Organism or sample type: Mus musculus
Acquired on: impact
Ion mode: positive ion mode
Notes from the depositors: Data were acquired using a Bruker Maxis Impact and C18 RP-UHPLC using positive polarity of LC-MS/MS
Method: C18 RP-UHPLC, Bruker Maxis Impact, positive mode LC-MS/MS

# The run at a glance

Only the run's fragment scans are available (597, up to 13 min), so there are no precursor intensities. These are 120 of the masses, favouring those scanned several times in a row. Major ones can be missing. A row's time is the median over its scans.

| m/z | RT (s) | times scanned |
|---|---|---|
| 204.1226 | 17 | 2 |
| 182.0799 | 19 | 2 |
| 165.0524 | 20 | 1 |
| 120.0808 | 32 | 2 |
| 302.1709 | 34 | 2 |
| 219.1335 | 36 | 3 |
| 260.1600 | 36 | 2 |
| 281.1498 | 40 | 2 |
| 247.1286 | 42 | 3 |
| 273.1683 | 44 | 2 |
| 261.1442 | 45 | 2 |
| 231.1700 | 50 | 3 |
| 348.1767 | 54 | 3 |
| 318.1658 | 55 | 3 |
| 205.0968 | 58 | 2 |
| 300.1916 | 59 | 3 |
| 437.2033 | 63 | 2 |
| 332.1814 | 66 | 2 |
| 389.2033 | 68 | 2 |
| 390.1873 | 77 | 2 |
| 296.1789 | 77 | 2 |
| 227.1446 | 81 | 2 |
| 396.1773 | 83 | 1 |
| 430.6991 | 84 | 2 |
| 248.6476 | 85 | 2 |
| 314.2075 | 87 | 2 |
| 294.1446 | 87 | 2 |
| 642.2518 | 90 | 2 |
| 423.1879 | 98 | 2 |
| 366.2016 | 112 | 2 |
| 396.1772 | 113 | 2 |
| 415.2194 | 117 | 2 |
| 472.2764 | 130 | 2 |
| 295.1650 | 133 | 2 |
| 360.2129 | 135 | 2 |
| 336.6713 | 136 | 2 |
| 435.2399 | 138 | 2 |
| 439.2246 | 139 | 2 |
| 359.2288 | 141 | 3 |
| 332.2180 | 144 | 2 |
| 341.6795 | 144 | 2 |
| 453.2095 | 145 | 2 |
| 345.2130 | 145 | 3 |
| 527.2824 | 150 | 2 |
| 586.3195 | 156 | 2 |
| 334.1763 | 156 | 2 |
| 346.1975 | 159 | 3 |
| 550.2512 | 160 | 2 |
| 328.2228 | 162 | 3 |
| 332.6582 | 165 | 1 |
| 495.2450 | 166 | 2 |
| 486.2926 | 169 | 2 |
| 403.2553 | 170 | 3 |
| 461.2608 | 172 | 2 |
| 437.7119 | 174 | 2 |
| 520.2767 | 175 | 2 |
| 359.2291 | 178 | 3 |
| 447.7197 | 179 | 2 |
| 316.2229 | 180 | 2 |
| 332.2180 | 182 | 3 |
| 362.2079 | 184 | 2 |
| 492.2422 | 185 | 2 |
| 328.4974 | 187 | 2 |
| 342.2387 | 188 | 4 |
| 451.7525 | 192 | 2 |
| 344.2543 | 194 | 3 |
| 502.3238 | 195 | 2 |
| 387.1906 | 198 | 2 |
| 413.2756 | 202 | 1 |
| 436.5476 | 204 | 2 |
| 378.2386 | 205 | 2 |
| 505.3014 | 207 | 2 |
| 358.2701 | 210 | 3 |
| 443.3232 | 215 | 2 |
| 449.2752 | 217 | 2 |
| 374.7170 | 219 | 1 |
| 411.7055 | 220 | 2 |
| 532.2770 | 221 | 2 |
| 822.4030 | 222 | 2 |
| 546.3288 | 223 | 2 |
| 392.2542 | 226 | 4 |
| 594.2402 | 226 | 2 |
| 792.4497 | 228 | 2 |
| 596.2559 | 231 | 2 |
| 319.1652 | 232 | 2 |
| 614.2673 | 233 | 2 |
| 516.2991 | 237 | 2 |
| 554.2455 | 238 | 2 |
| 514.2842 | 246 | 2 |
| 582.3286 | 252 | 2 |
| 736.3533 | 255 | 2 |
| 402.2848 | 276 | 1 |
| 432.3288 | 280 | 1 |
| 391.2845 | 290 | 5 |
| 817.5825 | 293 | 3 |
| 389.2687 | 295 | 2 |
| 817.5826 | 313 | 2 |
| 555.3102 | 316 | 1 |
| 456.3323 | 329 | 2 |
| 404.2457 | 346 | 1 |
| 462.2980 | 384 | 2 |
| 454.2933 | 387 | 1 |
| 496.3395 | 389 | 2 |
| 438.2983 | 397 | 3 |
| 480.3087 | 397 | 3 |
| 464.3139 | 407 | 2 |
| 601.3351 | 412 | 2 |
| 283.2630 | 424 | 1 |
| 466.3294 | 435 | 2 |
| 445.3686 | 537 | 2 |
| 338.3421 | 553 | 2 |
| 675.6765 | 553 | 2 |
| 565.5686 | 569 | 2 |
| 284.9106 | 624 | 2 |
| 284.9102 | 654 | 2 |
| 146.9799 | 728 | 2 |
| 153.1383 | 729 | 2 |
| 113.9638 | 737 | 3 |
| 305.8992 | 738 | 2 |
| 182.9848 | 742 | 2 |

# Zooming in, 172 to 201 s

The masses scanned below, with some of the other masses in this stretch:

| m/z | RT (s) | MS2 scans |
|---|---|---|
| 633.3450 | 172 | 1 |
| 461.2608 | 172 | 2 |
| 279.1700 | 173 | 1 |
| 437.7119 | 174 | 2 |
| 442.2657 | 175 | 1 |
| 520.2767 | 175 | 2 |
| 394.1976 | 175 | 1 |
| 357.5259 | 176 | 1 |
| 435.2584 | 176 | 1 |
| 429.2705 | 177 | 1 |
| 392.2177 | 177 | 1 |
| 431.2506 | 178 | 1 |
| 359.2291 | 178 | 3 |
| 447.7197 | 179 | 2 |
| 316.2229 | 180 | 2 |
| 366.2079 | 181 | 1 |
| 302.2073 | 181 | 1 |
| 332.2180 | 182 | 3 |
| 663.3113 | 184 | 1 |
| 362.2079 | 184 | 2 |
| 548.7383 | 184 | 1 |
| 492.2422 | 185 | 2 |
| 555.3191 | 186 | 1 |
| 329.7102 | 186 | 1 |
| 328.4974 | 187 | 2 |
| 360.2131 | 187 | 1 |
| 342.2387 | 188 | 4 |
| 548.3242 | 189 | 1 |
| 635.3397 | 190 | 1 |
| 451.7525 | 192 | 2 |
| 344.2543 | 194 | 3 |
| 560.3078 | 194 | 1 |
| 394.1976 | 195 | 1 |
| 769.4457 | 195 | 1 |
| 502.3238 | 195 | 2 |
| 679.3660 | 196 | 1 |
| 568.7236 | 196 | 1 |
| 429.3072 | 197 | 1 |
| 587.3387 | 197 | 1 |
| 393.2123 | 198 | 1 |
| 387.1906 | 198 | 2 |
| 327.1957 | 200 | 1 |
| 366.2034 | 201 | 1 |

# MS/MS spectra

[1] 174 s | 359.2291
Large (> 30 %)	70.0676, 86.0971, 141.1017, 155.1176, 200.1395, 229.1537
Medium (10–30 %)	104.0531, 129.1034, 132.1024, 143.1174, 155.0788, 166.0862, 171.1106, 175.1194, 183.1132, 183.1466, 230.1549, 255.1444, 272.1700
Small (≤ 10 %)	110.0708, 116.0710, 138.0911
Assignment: Best ion formula, uncertain: C16H31N4O5+. Confidence 0.64.
Peak assignments:
86.0971 C5H12N+
110.0708 C5H8N3+
116.0710 C5H10NO2+
132.1024 C6H14NO2+
138.0911 C8H12NO+
141.1017 C7H13N2O+
143.1174 C7H15N2O+
155.1176 C8H15N2O+
166.0862 C9H12NO2+
175.1194 C6H15N4O2+
183.1132 C9H15N2O2+
200.1395 C9H18N3O2+
229.1537 C11H21N2O3+
255.1444 C11H19N4O3+

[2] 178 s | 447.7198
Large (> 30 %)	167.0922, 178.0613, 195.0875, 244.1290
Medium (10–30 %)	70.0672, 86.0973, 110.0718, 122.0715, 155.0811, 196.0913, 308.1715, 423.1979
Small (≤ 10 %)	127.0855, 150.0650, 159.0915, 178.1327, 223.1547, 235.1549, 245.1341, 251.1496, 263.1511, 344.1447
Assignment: Low-mass fragments fit 159.0915 C10H11N2+, 155.0811 C7H11N2O2+.

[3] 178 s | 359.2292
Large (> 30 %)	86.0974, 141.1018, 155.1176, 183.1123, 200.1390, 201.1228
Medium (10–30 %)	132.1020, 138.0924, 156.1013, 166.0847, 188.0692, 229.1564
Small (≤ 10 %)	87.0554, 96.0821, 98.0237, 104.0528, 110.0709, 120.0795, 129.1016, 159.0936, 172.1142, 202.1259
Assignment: Likely formula C16H30N4O5 ([M+H]+, ion C16H31N4O5+). Confidence 0.95.
Peak assignments:
87.0554 C3H7N2O+
98.0237 C4H4NO2+
110.0709 C5H8N3+
129.1016 C6H13N2O+
132.1020 C6H14NO2+
141.1018 C7H13N2O+
155.1176 C8H15N2O+
156.1013 C8H14NO2+
166.0847 C7H10N4O+•
183.1123 C9H15N2O2+
188.0692 C9H8N4O+•
200.1390 C9H18N3O2+
201.1228 C9H17N2O3+
229.1564 C14H19N3+•

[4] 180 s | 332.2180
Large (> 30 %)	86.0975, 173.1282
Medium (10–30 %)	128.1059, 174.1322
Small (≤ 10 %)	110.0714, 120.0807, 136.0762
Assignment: Best ion formula, uncertain: C15H30N3O5+. This scan alone may not settle the call. Confidence 0.80.
Peak assignments:
110.0714 C5H8N3+
128.1059 C7H14NO+
173.1282 C8H17N2O2+
Chance of each structure for C15H29N3O5 [M+H]+:
Ser-Ile-Ile, CCC(C)C(NC(=O)C(NC(=O)C(N)CO)C(C)CC)C(=O)O, p=24%
Ser-Ile-Leu, CCC(C)C(NC(=O)C(N)CO)C(=O)NC(CC(C)C)C(=O)O, p=7%
Ser-Leu-Leu, CC(C)CC(NC(=O)C(CC(C)C)NC(=O)C(N)CO)C(=O)O, p=7%
Thr-Val-Leu, CC(C)CC(NC(=O)C(NC(=O)C(N)C(C)O)C(C)C)C(=O)O, p=6%
Ser-Leu-Ile, CCC(C)C(NC(=O)C(CC(C)C)NC(=O)C(N)CO)C(=O)O, p=5%
something else, p=51%

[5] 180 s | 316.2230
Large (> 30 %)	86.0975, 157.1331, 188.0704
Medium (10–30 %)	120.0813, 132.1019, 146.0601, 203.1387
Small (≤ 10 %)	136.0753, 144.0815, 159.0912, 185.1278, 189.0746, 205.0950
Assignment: Likely formula C15H29N3O4 ([M+H]+, ion C15H30N3O4+). Confidence 0.97.
Peak assignments:
132.1019 C6H14NO2+
146.0601 C9H8NO+
157.1331 C8H17N2O+
159.0912 C10H11N2+
185.1278 C9H17N2O2+
203.1387 C9H19N2O3+
Chance of each structure for C15H29N3O4 [M+H]+:
Leu-Ala-Leu, CC(C)CC(N)C(=O)NC(C)C(=O)NC(CC(C)C)C(=O)O, p=13%
Leu-Ala-Ile, CCC(C)C(NC(=O)C(C)NC(=O)C(N)CC(C)C)C(=O)O, p=4%
Ile-Ala-Leu, CCC(C)C(N)C(=O)NC(C)C(=O)NC(CC(C)C)C(=O)O, p=4%
Ile-Ala-Ile, CCC(C)C(N)C(=O)NC(C)C(=O)NC(C(=O)O)C(C)CC, p=3%
something else, p=76%

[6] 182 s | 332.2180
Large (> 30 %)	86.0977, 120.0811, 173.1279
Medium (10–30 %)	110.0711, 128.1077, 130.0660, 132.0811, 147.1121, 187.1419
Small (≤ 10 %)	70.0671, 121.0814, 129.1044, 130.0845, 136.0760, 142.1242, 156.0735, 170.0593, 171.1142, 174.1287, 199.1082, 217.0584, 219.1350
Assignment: Best ion formula, uncertain: C15H30N3O5+. This scan alone may not settle the call. Confidence 0.80.
Peak assignments:
110.0711 C5H8N3+
128.1077 C7H14NO+
132.0811 C9H10N+
136.0760 C8H10NO+
147.1121 C6H15N2O2+
170.0593 C11H8NO+
173.1279 C8H17N2O2+
199.1082 C9H15N2O3+
Chance of each structure for C15H29N3O5 [M+H]+:
Ser-Ile-Ile, CCC(C)C(NC(=O)C(NC(=O)C(N)CO)C(C)CC)C(=O)O, p=24%
Ser-Ile-Leu, CCC(C)C(NC(=O)C(N)CO)C(=O)NC(CC(C)C)C(=O)O, p=7%
Ser-Leu-Leu, CC(C)CC(NC(=O)C(CC(C)C)NC(=O)C(N)CO)C(=O)O, p=7%
Thr-Val-Leu, CC(C)CC(NC(=O)C(NC(=O)C(N)C(C)O)C(C)C)C(=O)O, p=6%
Ser-Leu-Ile, CCC(C)C(NC(=O)C(CC(C)C)NC(=O)C(N)CO)C(=O)O, p=5%
something else, p=51%

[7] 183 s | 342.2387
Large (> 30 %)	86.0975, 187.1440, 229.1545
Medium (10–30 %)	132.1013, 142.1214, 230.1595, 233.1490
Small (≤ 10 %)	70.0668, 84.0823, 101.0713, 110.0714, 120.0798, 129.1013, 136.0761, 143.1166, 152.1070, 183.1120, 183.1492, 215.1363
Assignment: Tentatively Leu-Pro-Ile, CCC(C)C(NC(=O)C1CCCN1C(=O)C(N)CC(C)C)C(=O)O or a related isomer (C17H31N3O4, [M+H]+). Confidence 0.51.
Peak assignments:
110.0714 C5H8N3+
129.1013 C6H13N2O+
132.1013 C6H14NO2+
136.0761 C8H10NO+
183.1492 C10H19N2O+
187.1440 C9H19N2O2+
229.1545 C11H21N2O3+
233.1490 C10H21N2O4+

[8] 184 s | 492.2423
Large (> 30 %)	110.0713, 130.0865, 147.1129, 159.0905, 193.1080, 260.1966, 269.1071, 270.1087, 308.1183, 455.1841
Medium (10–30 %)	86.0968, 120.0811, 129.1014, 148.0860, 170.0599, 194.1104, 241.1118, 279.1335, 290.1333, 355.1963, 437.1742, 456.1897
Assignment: Low-mass fragments fit 147.1129 C6H15N2O2+, 130.0865 C6H12NO2+, 110.0713 C5H8N3+, 86.0968 C5H12N+. Commonly read as 110.0713 (histidine immonium), 86.0968 (leucine or isoleucine immonium), though other structures fit.

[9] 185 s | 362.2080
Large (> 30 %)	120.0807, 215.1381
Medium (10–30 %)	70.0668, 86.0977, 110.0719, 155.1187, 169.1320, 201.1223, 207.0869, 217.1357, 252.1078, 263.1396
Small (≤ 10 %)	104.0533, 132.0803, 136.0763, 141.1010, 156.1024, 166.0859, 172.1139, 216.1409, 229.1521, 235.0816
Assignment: Low-mass fragments fit 132.0803 C9H10N+.

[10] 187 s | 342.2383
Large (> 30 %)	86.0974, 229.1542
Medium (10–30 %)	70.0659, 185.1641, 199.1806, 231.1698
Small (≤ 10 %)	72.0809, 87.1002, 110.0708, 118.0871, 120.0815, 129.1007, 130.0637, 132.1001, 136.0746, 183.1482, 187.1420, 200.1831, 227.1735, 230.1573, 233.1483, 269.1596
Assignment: Likely formula C17H31N3O4 ([M+H]+, ion C17H32N3O4+). This scan alone may not settle the call. Confidence 0.92.
Peak assignments:
70.0659 C4H8N+
110.0708 C5H8N3+
136.0746 C8H10NO+
183.1482 C10H19N2O+
185.1641 C10H21N2O+
199.1806 C11H23N2O+
229.1542 C11H21N2O3+
231.1698 C11H23N2O3+

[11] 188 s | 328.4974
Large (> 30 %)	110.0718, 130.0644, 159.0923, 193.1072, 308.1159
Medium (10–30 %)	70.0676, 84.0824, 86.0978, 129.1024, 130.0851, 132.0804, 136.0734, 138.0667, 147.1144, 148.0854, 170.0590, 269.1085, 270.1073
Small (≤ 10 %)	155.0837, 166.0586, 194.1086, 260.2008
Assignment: Unassigned.

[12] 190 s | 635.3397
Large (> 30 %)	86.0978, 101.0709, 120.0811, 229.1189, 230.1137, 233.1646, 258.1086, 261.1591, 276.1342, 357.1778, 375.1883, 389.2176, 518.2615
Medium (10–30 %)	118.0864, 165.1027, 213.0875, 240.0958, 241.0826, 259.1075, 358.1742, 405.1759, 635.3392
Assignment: Likely formula C30H46N6O9 ([M+H]+, ion C30H47N6O9+). Confidence 0.99.
Peak assignments:
101.0709 C4H9N2O+
118.0864 C5H12NO2+
165.1027 C9H13N2O+
230.1137 C9H16N3O4+
233.1646 C14H21N2O+
258.1086 C10H16N3O5+
259.1075 C14H15N2O3+
261.1591 C15H21N2O2+
276.1342 C14H18N3O3+
405.1759 C19H25N4O6+
518.2615 C25H36N5O7+
635.3392 C30H47N6O9+ precursor
Chance of each structure for C30H46N6O9 [M+H]+:
CCC(C)C(N)C(=O)NC(Cc1ccccc1)C(=O)NC(CCC(N)=O)C(=O)NC(CCC(=O)O)C(=O)NC(C(=O)O)C(C)C (in silico), p=22%
something else, p=78%

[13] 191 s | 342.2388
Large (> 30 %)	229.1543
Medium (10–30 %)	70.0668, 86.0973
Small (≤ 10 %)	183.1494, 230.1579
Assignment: Likely formula C17H31N3O4 ([M+H]+, ion C17H32N3O4+). This scan alone may not settle the call. Confidence 0.92.
Peak assignments:
86.0973 C5H12N+
183.1494 C10H19N2O+
229.1543 C11H21N2O3+
Chance of each structure for C17H31N3O4 [M+H]+:
diprotin A, CCC(C)C(N)C(=O)N1CCCC1C(=O)NC(C(=O)O)C(C)CC, p=18%
Leu-Pro-Ile, CCC(C)C(NC(=O)C1CCCN1C(=O)C(N)CC(C)C)C(=O)O, p=6%
Ile-Pro-Leu, CCC(C)C(N)C(=O)N1CCCC1C(=O)NC(CC(C)C)C(=O)O, p=5%
Leu-Pro-Leu, CC(C)CC(N)C(=O)N1CCCC1C(=O)NC(CC(C)C)C(=O)O, p=3%
something else, p=68%

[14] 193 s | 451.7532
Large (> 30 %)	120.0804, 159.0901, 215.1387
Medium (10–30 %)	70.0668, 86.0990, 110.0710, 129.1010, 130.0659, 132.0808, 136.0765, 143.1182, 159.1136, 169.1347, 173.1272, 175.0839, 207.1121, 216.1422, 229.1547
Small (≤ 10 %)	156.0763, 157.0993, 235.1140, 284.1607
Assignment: Low-mass fragments fit 156.0763 C6H10N3O2+, 143.1182 C7H15N2O+, 132.0808 C9H10N+, 110.0710 C5H8N3+.

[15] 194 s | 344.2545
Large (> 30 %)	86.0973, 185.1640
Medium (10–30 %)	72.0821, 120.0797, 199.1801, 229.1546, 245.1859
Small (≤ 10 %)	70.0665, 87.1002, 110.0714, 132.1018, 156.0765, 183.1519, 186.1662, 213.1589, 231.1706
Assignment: Likely formula C17H33N3O4 ([M+H]+, ion C17H34N3O4+). This scan alone may not settle the call. Confidence 0.71.
Peak assignments:
86.0973 C5H12N+
132.1018 C6H14NO2+
185.1640 C10H21N2O+
199.1801 C11H23N2O+
213.1589 C11H21N2O2+
229.1546 C11H21N2O3+
231.1706 C11H23N2O3+
245.1859 C12H25N2O3+ (loss of C5H9NO)
Chance of each structure for C17H33N3O4 [M+H]+:
Leu-Val-Ile, CCC(C)C(NC(=O)C(NC(=O)C(N)CC(C)C)C(C)C)C(=O)O, p=15%
Ile-Val-Leu, CCC(C)C(N)C(=O)NC(C(=O)NC(CC(C)C)C(=O)O)C(C)C, p=5%
Leu-Val-Leu, CC(C)CC(N)C(=O)NC(C(=O)NC(CC(C)C)C(=O)O)C(C)C, p=4%
Val-Ile-Ile, CCC(C)C(NC(=O)C(NC(=O)C(N)C(C)C)C(C)CC)C(=O)O, p=4%
something else, p=72%

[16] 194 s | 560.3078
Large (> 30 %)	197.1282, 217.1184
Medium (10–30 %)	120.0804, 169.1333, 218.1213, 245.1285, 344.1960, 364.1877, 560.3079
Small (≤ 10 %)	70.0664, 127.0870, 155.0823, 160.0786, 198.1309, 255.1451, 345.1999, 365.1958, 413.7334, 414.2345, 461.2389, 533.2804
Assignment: Likely formula C28H41N5O7 ([M+H]+, ion C28H42N5O7+). Confidence 0.97.
Peak assignments:
127.0870 C6H11N2O+
169.1333 C9H17N2O+
197.1282 C10H17N2O2+
217.1184 C9H17N2O4+
245.1285 C14H17N2O2+
344.1960 C19H26N3O3+
461.2389 C23H33N4O6+ (loss of C5H9NO)
560.3079 C28H42N5O7+ precursor
Chance of each structure for C28H41N5O7 [M+H]+:
CC(C)C(N)C(=O)N1CCCC1C(=O)NC(Cc1ccccc1)C(=O)N1CCCC1C(=O)NC(C(=O)O)C(C)O (in silico), p=23%
something else, p=77%

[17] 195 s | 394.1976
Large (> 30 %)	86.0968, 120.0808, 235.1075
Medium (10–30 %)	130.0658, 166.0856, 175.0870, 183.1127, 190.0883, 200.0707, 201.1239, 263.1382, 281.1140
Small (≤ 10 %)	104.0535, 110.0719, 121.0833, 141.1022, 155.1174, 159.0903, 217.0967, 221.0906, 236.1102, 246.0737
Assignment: Likely formula C19H27N3O6 ([M+H]+, ion C19H28N3O6+). Confidence 0.95.
Peak assignments:
86.0968 C5H12N+
110.0719 C5H8N3+
130.0658 C9H8N+
141.1022 C7H13N2O+
155.1174 C8H15N2O+
166.0856 C9H12NO2+
175.0870 C10H11N2O+
183.1127 C9H15N2O2+
200.0707 C12H10NO2+
201.1239 C9H17N2O3+
217.0967 C12H13N2O2+
235.1075 C12H15N2O3+
263.1382 C14H19N2O3+
281.1140 C13H17N2O5+
Chance of each structure for C19H27N3O6 [M+H]+:
Asp-Phe-Ile, CCC(C)C(NC(=O)C(Cc1ccccc1)NC(=O)C(N)CC(=O)O)C(=O)O, p=17%
Asp-Ile-Phe, CCC(C)C(NC(=O)C(N)CC(=O)O)C(=O)NC(Cc1ccccc1)C(=O)O, p=4%
something else, p=79%

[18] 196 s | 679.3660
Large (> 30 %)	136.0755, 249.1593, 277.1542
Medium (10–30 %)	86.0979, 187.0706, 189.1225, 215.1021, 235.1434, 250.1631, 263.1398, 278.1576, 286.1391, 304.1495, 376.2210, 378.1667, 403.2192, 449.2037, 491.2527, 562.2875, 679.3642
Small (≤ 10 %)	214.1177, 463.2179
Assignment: Likely formula C32H50N6O10 ([M+H]+, ion C32H51N6O10+). Confidence 0.96. Class: Polypeptides.
Peak assignments:
136.0755 C8H10NO+
187.0706 C7H11N2O4+
189.1225 C8H17N2O3+
214.1177 C9H16N3O3+
215.1021 C9H15N2O4+
235.1434 C13H19N2O2+
249.1593 C14H21N2O2+
277.1542 C15H21N2O3+
286.1391 C12H20N3O5+
304.1495 C12H22N3O6+
403.2192 C17H31N4O7+
463.2179 C22H31N4O7+
491.2527 C29H35N2O5+
562.2875 C27H40N5O8+

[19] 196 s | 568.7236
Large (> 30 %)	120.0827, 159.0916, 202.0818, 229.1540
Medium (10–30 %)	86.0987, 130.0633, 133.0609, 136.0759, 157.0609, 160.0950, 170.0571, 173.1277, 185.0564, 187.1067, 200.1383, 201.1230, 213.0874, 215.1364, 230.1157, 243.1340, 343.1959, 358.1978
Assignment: Low-mass fragments fit 159.0916 C10H11N2+, 157.0609 C6H9N2O3+, 136.0759 C8H10NO+. Commonly read as 159.0916 (tryptophan immonium), 136.0759 (tyrosine immonium), though other structures fit.

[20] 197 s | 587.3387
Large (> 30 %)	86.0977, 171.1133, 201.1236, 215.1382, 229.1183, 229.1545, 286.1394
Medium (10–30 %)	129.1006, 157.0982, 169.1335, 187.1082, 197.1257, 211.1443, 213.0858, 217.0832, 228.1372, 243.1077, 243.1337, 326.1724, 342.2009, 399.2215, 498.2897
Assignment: Low-mass fragments fit 169.1335 C9H17N2O+.

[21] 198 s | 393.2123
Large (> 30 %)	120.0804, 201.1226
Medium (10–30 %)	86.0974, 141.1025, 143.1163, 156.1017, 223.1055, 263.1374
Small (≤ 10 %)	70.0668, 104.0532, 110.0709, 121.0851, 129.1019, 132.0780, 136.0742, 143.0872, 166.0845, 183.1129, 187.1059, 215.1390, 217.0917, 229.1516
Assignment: Tentatively Leu-Asn-Phe, CC(C)CC(N)C(=O)NC(CC(N)=O)C(=O)NC(Cc1ccccc1)C(=O)O or a related isomer (C19H28N4O5, [M+H]+). Confidence 0.51.
Peak assignments:
110.0709 C5H8N3+
129.1019 C6H13N2O+
141.1025 C7H13N2O+
156.1017 C8H14NO2+
183.1129 C9H15N2O2+
201.1226 C9H17N2O3+
215.1390 C10H19N2O3+

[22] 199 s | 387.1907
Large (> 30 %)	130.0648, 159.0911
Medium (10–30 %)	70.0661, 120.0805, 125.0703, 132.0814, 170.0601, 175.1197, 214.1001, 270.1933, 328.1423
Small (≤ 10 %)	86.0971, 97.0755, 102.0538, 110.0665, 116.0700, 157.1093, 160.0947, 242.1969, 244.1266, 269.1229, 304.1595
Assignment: Low-mass fragments fit 159.0911 C10H11N2+, 130.0648 C9H8N+, 116.0700 C5H10NO2+, 97.0755 C5H9N2+. Commonly read as 159.0911 (tryptophan immonium), 130.0648 (indole methylene), though other structures fit.

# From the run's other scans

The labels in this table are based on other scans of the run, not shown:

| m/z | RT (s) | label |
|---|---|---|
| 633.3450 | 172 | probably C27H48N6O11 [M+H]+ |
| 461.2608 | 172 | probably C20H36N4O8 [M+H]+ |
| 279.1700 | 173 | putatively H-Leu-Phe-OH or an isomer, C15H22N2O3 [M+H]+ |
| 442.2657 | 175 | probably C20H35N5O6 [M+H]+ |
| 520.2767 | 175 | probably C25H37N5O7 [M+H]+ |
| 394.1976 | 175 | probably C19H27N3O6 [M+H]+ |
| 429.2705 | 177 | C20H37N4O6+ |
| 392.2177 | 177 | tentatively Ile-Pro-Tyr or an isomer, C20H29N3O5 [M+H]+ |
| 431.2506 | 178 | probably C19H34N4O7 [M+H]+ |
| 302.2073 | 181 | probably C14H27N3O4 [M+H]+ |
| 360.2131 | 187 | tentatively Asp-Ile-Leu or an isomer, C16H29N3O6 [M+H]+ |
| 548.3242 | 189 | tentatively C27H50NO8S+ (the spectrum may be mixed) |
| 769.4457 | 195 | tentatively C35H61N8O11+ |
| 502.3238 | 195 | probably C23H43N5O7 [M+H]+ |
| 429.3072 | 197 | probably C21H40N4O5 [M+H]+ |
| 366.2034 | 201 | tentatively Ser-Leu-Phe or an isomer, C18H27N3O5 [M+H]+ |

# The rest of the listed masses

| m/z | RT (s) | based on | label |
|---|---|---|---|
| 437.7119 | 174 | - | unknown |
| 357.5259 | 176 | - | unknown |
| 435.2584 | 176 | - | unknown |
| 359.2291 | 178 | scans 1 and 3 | probably C16H30N4O5 [M+H]+ |
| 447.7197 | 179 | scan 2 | unknown |
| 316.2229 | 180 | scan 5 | probably C15H29N3O4 [M+H]+ |
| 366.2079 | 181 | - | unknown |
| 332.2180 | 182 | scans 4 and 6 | tentatively C15H30N3O5+ |
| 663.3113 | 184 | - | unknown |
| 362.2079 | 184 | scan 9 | unknown |
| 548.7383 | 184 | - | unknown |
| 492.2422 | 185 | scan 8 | unknown |
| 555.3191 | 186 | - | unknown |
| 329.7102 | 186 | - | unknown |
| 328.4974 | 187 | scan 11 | unknown |
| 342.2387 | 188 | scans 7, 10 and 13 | tentatively Leu-Pro-Ile or an isomer, C17H31N3O4 [M+H]+ |
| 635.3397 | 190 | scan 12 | probably C30H46N6O9 [M+H]+ |
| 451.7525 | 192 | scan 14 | unknown |
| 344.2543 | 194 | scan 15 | probably C17H33N3O4 [M+H]+ |
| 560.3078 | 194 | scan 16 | probably C28H41N5O7 [M+H]+ |
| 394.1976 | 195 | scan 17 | probably C19H27N3O6 [M+H]+ |
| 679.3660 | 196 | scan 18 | probably C32H50N6O10 [M+H]+ |
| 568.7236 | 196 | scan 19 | unknown |
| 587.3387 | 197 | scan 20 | unknown |
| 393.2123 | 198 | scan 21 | tentatively Leu-Asn-Phe or an isomer, C19H28N4O5 [M+H]+ |
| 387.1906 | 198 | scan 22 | unknown |
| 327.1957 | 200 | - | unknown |